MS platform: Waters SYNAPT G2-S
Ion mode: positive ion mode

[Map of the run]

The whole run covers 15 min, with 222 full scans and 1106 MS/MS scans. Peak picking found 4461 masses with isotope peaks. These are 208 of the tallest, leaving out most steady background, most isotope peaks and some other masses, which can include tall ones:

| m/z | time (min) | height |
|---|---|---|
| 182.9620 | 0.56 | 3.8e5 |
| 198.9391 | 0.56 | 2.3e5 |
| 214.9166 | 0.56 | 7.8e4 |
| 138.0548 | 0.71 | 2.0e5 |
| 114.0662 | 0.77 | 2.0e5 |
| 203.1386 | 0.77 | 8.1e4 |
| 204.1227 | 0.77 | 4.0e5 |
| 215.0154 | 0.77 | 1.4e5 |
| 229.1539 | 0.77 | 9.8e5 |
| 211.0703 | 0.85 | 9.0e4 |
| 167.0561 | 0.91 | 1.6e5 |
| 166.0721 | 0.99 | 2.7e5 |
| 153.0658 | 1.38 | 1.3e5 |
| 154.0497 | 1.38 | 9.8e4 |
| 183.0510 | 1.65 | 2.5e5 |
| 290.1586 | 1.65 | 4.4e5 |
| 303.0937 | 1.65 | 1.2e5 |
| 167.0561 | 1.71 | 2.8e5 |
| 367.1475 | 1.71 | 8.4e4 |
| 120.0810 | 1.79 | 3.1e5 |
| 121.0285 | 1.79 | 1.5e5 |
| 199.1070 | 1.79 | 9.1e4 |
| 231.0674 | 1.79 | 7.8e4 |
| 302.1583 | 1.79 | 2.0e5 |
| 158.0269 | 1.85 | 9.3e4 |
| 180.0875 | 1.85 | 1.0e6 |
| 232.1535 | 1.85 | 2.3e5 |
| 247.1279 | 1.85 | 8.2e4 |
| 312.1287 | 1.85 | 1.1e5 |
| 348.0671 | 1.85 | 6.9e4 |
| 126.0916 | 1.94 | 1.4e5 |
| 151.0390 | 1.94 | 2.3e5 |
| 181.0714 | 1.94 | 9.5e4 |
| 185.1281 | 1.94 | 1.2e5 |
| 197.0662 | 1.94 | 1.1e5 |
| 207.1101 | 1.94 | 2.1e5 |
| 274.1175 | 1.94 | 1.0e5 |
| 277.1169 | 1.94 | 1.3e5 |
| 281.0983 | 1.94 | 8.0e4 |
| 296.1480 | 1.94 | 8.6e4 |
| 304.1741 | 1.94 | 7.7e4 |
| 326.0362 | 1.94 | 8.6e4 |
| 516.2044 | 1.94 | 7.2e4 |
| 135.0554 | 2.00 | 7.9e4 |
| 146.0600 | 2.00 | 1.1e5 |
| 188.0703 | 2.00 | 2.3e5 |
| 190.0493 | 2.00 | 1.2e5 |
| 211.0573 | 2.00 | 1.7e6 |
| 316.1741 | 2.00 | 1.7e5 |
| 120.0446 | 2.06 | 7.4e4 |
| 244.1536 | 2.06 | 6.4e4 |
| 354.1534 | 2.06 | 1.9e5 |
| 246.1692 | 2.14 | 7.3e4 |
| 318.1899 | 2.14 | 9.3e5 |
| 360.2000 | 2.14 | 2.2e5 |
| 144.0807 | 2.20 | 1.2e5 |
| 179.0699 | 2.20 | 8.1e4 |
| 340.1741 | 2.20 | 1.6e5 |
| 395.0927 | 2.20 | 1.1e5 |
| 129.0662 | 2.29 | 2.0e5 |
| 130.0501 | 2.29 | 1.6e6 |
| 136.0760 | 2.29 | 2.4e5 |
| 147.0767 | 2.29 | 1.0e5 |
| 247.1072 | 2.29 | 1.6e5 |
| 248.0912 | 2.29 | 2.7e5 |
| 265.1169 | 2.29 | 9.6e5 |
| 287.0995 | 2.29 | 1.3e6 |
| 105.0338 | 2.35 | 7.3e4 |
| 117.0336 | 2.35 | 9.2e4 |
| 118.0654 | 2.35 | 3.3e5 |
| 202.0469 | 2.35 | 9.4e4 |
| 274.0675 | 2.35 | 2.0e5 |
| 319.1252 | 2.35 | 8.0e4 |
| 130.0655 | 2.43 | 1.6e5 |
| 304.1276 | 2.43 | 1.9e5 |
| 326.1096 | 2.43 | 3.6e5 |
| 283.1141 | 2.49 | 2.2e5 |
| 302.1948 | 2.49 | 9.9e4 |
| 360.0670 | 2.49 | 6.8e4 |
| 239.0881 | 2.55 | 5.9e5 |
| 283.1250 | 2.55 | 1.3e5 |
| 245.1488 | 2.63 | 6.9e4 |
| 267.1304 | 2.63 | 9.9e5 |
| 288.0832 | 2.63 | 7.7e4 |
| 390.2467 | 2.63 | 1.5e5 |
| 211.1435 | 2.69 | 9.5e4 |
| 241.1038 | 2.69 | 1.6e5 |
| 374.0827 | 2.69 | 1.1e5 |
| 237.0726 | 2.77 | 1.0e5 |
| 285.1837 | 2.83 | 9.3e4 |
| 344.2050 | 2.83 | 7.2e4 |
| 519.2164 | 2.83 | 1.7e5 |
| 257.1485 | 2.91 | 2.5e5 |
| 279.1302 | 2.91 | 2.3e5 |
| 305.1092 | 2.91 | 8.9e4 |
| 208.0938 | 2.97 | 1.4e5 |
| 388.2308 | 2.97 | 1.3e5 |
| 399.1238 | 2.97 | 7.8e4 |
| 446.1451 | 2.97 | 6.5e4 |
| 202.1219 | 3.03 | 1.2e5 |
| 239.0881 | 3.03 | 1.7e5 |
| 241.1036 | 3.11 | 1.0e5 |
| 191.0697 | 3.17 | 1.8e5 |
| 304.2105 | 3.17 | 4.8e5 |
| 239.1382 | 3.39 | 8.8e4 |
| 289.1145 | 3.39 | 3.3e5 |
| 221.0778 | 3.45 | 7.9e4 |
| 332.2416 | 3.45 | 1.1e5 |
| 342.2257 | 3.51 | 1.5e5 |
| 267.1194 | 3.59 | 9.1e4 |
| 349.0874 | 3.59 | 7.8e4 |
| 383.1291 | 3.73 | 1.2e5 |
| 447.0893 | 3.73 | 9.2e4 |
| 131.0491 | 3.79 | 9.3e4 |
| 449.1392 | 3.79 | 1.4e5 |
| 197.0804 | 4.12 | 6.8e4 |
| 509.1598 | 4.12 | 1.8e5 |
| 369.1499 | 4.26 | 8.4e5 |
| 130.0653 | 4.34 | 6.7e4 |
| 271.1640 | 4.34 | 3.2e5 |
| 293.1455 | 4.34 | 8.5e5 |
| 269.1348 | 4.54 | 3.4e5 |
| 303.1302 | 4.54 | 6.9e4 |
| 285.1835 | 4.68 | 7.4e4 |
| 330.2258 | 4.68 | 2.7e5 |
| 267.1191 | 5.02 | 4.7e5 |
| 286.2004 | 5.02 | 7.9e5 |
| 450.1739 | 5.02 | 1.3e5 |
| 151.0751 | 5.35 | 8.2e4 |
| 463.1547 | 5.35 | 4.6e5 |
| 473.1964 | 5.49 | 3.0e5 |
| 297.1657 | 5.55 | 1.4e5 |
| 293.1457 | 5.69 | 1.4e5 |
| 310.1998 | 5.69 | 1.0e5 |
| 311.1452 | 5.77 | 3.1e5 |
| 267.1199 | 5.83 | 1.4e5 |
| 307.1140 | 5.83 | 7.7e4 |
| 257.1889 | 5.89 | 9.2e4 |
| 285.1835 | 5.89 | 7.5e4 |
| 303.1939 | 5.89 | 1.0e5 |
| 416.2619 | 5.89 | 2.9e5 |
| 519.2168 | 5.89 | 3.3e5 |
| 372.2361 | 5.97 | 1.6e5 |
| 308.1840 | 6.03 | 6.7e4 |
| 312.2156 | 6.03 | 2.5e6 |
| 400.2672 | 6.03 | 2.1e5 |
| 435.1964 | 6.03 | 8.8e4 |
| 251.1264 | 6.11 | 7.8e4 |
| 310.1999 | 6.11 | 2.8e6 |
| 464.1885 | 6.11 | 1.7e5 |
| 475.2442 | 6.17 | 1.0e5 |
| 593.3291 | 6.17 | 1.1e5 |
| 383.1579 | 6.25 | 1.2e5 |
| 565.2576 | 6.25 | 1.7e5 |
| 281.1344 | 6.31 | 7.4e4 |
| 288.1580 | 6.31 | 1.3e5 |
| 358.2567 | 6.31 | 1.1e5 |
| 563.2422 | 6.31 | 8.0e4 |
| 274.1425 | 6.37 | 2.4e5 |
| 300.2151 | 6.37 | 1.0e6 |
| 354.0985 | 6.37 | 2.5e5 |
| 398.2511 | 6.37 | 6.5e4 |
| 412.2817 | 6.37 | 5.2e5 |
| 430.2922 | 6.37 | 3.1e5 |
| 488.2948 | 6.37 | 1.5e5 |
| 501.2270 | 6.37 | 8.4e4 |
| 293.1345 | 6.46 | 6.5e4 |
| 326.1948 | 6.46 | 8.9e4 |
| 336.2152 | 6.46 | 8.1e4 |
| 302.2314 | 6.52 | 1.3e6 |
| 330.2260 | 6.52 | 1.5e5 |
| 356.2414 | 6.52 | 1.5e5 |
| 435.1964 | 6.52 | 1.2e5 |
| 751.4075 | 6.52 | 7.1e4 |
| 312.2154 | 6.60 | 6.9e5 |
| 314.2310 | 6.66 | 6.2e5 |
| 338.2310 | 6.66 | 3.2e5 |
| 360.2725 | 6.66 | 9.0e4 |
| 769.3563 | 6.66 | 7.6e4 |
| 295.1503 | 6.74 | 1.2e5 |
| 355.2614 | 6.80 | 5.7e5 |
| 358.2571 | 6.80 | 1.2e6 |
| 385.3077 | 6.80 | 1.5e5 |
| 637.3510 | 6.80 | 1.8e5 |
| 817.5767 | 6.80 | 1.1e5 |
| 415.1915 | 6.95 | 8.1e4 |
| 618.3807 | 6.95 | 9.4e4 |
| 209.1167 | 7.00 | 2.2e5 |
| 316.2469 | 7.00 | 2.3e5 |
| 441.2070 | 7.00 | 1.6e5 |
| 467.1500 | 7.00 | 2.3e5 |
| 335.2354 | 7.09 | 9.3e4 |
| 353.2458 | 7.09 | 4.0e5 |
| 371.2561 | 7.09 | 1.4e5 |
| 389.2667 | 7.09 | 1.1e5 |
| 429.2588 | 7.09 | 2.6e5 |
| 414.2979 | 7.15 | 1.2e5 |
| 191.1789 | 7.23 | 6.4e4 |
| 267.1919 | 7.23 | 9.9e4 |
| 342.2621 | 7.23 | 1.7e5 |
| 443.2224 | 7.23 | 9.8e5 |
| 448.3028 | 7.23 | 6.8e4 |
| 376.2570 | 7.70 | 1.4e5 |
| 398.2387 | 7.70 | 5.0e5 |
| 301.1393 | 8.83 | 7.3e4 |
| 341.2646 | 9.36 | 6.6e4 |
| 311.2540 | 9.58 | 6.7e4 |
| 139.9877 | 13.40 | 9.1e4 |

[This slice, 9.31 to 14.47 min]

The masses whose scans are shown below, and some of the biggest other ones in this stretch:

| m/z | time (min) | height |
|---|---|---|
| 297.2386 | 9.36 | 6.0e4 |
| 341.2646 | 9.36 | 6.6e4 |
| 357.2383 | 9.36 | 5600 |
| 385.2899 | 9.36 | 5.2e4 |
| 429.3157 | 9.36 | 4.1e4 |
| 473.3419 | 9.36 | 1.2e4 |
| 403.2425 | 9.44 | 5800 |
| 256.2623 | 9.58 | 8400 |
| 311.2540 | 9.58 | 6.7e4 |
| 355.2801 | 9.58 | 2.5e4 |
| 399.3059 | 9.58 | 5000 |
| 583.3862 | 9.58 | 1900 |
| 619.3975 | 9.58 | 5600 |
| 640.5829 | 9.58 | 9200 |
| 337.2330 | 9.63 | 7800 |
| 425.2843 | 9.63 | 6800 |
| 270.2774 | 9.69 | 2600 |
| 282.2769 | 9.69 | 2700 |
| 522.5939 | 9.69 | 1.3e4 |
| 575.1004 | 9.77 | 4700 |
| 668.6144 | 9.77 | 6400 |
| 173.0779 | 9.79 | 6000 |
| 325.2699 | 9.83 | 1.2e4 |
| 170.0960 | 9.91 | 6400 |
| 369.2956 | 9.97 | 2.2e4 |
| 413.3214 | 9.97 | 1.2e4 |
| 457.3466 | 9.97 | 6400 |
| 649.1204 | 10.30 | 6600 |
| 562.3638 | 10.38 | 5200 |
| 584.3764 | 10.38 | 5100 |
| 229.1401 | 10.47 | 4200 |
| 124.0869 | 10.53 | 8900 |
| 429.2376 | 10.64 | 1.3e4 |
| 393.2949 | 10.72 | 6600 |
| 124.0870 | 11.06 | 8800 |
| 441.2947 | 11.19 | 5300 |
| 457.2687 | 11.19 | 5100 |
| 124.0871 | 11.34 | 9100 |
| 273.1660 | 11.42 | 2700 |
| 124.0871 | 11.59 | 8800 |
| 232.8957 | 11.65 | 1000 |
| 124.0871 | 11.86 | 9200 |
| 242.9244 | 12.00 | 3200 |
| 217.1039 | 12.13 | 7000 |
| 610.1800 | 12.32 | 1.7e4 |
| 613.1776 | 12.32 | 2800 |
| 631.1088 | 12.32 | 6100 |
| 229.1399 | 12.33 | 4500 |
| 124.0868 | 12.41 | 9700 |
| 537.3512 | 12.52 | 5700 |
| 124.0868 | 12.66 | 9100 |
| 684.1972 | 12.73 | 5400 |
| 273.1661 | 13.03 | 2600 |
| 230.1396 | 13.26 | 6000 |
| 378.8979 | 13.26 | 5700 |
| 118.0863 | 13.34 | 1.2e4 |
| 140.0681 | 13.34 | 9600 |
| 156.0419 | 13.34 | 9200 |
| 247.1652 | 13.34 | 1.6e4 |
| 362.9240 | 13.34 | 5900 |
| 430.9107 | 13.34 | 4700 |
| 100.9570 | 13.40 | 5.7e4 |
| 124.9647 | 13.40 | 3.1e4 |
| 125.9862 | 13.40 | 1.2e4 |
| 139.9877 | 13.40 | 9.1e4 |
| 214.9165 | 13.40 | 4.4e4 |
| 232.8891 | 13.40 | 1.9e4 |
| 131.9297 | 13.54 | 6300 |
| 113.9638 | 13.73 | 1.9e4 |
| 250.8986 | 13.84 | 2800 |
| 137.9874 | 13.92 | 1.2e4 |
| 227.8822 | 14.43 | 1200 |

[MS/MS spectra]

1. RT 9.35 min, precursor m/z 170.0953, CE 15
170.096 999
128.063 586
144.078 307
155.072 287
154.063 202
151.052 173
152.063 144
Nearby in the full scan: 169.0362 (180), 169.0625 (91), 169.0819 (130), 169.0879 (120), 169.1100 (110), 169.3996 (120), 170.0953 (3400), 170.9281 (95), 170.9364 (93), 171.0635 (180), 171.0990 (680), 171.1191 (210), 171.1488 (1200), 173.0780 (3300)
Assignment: The ion is C12H12N+.

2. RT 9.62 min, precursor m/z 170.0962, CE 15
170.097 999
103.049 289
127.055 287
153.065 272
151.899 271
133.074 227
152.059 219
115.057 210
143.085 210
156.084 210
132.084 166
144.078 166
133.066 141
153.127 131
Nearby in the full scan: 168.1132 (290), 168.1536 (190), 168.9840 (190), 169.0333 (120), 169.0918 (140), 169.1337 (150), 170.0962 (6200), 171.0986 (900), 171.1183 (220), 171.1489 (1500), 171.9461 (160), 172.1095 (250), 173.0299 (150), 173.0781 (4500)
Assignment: Best ion formula, uncertain: C12H12N+. Some main peaks are unassigned, so the spectrum may be mixed.

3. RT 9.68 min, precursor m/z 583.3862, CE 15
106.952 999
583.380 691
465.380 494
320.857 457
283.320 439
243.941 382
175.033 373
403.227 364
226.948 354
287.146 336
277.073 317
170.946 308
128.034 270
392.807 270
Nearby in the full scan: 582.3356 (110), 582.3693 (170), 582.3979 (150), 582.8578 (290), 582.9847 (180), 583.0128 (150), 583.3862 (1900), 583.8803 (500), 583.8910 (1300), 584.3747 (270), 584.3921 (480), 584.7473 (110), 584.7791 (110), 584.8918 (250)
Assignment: Small ions: 128.034 C5H6NO3+. Formula: undetermined. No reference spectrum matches. The spectrum may be mixed.

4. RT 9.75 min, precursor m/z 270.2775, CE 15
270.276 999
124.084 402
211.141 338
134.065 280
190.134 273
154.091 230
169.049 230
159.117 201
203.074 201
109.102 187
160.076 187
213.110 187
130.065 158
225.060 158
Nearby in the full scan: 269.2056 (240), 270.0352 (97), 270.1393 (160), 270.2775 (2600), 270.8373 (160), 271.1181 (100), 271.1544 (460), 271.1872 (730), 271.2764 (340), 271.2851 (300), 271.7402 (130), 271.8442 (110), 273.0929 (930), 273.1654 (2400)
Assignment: Formula: undetermined. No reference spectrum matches.

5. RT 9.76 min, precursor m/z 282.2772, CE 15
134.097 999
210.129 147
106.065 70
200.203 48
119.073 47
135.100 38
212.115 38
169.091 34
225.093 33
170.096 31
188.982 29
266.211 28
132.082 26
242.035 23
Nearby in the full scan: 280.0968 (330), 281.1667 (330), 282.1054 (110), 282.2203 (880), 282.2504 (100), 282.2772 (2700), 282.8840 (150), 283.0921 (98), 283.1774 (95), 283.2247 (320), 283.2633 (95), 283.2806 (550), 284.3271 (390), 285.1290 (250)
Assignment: Best ion formula, uncertain: C18H36NO+. This scan alone may not settle the call. The spectrum may be mixed.

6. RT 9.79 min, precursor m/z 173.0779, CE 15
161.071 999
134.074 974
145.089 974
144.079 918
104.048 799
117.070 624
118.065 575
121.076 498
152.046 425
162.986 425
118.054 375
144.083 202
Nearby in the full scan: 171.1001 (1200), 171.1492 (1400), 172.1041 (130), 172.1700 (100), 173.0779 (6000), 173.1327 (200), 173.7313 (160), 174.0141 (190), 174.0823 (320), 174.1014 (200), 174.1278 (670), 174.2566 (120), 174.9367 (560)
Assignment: Formula: undetermined. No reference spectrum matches.

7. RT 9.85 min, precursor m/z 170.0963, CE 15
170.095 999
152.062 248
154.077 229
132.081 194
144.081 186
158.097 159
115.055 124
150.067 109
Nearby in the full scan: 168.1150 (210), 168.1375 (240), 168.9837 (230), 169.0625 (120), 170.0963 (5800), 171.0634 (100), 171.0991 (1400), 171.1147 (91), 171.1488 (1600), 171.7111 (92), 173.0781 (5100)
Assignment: The ion is C12H12N+.
Annotated peaks: 170.095 precursor; 144.081 C10H10N+ loss of C2H2; 132.081 C9H10N+ loss of C3H2; 115.055 C9H7+ loss of C3H5N

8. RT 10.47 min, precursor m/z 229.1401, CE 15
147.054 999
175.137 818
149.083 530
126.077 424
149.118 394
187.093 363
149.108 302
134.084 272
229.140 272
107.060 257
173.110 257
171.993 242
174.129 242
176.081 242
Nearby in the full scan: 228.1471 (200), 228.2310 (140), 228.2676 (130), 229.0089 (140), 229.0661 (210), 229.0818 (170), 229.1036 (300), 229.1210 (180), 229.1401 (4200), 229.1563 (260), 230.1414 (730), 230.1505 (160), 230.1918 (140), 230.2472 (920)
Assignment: Precursor loses C3H6 to 187.093. Formula: undetermined. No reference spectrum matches.

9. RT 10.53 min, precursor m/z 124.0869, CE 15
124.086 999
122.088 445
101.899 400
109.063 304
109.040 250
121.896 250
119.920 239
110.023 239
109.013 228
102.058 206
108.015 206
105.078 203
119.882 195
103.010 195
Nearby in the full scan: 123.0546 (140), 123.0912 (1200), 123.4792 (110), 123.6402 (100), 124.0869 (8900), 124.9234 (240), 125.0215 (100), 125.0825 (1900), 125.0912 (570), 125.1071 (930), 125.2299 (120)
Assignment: Best ion formula, uncertain: C6H10N3+. This scan alone may not settle the call. Some main peaks are unassigned, so the spectrum may be mixed.

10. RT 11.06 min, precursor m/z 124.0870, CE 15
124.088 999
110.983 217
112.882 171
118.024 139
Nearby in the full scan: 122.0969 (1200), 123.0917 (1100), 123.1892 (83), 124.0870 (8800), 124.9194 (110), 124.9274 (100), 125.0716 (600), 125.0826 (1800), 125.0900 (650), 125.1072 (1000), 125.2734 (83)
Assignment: Best ion formula, uncertain: C6H10N3+.

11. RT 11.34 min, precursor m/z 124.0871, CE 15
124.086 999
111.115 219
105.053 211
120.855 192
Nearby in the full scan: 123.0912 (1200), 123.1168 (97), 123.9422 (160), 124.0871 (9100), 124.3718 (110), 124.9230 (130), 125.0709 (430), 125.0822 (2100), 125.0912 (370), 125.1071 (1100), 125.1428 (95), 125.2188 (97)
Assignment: Best ion formula, uncertain: C6H10N3+. This scan alone may not settle the call.

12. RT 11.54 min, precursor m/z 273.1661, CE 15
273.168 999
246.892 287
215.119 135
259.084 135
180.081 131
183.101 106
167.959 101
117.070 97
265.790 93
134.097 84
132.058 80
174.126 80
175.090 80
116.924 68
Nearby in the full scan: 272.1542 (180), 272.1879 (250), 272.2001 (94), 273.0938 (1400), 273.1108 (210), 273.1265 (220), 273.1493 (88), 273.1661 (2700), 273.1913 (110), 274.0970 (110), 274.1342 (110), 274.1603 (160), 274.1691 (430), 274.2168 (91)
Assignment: Small ions: 117.070 C9H9+. Formula: undetermined. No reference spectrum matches. The spectrum may be mixed.

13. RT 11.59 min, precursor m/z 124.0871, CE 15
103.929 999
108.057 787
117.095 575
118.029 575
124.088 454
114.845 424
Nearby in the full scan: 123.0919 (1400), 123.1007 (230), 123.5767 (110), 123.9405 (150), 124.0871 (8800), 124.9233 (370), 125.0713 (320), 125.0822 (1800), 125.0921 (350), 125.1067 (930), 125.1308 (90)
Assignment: Best ion formula, uncertain: C6H10N3+. Some main peaks are unassigned, so the spectrum may be mixed.

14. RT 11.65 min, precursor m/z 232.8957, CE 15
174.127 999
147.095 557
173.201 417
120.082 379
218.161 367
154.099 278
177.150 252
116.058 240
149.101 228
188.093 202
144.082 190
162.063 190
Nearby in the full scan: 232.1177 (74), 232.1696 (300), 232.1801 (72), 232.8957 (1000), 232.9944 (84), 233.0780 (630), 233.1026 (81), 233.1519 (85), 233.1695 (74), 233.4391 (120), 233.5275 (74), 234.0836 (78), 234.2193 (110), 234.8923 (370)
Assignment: Formula: undetermined. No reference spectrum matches. The spectrum may be mixed.

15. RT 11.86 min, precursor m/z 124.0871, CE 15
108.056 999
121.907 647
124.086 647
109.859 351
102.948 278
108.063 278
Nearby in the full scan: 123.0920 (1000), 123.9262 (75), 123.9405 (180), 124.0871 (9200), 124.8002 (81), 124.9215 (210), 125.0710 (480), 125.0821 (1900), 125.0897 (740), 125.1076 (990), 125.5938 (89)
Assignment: Best ion formula, uncertain: C6H10N3+.

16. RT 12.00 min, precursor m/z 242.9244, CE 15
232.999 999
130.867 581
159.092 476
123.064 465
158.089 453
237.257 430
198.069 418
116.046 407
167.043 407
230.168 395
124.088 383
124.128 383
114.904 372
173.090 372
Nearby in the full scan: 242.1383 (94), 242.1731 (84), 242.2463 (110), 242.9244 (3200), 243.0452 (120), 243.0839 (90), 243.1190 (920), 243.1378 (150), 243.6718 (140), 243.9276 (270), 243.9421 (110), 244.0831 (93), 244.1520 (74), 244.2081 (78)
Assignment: Formula: undetermined. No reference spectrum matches.

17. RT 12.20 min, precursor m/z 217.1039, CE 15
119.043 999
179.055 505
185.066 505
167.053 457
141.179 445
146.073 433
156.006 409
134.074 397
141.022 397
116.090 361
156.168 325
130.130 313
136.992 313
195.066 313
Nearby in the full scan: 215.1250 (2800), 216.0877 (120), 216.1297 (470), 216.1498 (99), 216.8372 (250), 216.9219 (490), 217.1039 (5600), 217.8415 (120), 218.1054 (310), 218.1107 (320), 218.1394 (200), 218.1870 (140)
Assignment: Formula: undetermined. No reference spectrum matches.

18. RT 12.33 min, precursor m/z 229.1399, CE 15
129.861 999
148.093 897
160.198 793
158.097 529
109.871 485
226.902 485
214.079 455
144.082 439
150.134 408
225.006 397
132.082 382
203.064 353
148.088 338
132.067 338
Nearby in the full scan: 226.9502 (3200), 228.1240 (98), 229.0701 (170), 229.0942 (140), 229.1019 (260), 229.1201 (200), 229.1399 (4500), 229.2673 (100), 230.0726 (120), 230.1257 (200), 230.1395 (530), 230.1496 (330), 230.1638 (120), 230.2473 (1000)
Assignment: Formula: undetermined. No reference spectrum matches.

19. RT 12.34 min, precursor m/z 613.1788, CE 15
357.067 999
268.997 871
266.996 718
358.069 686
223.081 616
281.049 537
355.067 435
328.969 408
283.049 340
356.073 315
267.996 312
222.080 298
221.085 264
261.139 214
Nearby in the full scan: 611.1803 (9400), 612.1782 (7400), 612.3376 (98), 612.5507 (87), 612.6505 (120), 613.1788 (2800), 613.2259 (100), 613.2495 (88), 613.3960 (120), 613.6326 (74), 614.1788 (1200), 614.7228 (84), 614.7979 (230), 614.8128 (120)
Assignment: Formula candidates: C19H34N4NaO17+ 0.09. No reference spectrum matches.

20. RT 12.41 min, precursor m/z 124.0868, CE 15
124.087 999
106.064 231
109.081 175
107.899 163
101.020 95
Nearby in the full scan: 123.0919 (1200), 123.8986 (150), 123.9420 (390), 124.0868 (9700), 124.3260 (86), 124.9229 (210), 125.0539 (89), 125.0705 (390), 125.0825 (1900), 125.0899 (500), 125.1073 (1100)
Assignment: Best ion formula, uncertain: C6H10N3+. This scan alone may not settle the call.

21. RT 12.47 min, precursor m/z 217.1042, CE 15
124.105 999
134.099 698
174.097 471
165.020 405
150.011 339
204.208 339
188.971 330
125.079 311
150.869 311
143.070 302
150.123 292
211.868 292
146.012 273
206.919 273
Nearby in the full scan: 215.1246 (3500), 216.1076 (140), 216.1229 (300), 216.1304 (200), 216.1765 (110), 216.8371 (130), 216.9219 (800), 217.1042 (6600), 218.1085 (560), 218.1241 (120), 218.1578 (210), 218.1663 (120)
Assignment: Small ions: 150.123 C5H16N3O2+. Formula: undetermined. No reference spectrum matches.

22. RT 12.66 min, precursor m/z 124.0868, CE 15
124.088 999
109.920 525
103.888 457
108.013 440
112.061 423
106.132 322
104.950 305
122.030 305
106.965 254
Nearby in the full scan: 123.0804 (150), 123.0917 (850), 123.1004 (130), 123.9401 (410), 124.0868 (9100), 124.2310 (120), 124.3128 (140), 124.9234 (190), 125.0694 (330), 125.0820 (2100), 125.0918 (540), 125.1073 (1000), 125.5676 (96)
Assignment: The ion is C6H10N3+. This scan alone may not settle the call. Some main peaks are unassigned, so the spectrum may be mixed.

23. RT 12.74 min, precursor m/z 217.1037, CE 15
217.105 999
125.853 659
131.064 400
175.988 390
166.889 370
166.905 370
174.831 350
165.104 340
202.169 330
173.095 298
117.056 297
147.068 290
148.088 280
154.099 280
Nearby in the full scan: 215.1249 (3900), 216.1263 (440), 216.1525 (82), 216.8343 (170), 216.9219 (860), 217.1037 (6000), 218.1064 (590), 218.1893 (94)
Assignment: Formula: undetermined. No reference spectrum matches.

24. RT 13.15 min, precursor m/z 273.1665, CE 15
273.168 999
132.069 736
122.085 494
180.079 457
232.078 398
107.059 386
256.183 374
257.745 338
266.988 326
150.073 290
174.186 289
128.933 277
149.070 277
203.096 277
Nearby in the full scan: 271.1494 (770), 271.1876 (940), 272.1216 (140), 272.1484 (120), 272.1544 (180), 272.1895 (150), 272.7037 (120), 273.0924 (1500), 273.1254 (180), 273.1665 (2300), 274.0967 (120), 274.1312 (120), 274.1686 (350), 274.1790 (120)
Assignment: Small ions: 174.186 C10H24NO+. Formula: undetermined. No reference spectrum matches. The spectrum may be mixed.

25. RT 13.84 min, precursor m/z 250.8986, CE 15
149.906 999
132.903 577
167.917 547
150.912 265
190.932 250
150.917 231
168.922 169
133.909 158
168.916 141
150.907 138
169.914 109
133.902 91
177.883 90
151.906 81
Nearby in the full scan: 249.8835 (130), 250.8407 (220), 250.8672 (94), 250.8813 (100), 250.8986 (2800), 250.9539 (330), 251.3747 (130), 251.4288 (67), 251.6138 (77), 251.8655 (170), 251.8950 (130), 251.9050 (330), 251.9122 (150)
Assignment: Reads as inorganic or metal-containing ion.

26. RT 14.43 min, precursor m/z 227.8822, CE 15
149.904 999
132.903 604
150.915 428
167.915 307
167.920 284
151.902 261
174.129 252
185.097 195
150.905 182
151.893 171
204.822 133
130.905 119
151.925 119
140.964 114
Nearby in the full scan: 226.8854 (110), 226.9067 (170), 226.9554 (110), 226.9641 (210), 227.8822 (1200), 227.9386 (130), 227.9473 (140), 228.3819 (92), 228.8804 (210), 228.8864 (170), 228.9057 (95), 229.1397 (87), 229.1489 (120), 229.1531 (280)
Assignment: Reads as inorganic or metal-containing ion. This scan alone may not settle the call.

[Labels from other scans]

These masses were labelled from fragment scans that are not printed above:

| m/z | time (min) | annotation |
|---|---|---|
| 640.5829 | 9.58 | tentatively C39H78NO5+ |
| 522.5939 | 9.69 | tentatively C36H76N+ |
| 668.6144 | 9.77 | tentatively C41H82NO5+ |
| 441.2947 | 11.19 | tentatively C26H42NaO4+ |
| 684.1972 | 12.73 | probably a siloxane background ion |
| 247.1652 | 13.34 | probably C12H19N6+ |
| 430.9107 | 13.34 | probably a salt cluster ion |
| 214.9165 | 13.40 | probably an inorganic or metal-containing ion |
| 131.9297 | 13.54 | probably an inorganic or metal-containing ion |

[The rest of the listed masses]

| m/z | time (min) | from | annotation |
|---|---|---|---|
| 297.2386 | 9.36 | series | probably a PEG-type polymer or detergent, in a series 44.026 Da apart in neutral mass |
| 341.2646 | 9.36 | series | probably a PEG-type polymer or detergent, in a series 44.026 Da apart in neutral mass |
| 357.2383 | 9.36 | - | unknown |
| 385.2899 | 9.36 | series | probably a PEG-type polymer or detergent, in a series 44.026 Da apart in neutral mass |
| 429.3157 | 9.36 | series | probably a PEG-type polymer or detergent, in a series 44.026 Da apart in neutral mass |
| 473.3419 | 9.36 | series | probably a PEG-type polymer or detergent, in a series 44.026 Da apart in neutral mass |
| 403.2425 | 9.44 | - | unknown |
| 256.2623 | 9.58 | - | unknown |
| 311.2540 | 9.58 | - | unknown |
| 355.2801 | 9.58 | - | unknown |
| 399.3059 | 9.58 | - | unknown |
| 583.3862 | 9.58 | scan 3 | unknown |
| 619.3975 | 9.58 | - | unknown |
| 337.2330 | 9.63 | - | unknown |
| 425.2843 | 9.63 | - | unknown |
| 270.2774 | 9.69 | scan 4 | unknown |
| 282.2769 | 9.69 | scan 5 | tentatively C18H36NO+ (the spectrum may be mixed) |
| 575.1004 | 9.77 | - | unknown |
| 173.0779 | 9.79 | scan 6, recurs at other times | unknown (perhaps background, or a peak's tail) |
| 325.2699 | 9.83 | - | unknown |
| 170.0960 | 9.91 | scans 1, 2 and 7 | C12H12N+ |
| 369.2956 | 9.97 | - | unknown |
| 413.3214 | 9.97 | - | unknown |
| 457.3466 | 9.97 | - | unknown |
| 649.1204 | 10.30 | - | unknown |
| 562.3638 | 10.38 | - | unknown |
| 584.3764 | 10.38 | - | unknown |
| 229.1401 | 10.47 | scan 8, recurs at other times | unknown (perhaps background, or a peak's tail) |
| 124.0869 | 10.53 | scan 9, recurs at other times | tentatively C6H10N3+ (the spectrum may be mixed) (perhaps background, or a peak's tail) |
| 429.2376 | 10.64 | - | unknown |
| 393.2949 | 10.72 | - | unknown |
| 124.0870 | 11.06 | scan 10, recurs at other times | tentatively C6H10N3+ (perhaps background, or a peak's tail) |
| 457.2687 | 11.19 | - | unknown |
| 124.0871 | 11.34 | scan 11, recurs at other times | tentatively C6H10N3+ (perhaps background, or a peak's tail) |
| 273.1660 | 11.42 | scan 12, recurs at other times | unknown (perhaps background, or a peak's tail) |
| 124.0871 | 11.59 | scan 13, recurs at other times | tentatively C6H10N3+ (the spectrum may be mixed) (perhaps background, or a peak's tail) |
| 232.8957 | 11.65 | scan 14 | unknown |
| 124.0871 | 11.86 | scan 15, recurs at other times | tentatively C6H10N3+ (perhaps background, or a peak's tail) |
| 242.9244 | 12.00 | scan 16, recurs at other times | unknown (perhaps background, or a peak's tail) |
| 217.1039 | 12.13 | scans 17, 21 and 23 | unknown |
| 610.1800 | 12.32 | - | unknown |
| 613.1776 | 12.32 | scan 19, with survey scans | probably an isotope peak of 610.1800 |
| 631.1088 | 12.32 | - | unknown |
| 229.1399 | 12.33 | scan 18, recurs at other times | unknown (perhaps background, or a peak's tail) |
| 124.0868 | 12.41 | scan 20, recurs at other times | tentatively C6H10N3+ (perhaps background, or a peak's tail) |
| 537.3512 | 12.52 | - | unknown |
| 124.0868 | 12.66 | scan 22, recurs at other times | probably C6H10N3+ (the spectrum may be mixed) (perhaps background, or a peak's tail) |
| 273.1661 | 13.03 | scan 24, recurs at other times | unknown (perhaps background, or a peak's tail) |
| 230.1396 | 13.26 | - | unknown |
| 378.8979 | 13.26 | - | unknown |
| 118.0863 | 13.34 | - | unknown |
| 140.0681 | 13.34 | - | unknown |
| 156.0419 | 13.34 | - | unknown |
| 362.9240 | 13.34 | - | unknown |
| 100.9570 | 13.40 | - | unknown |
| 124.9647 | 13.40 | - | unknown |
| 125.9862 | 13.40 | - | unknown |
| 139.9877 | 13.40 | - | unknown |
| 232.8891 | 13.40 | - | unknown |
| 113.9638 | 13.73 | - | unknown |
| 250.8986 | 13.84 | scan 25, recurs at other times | probably an inorganic or metal-containing ion (perhaps background, or a peak's tail) |
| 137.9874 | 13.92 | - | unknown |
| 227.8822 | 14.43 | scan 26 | probably an inorganic or metal-containing ion |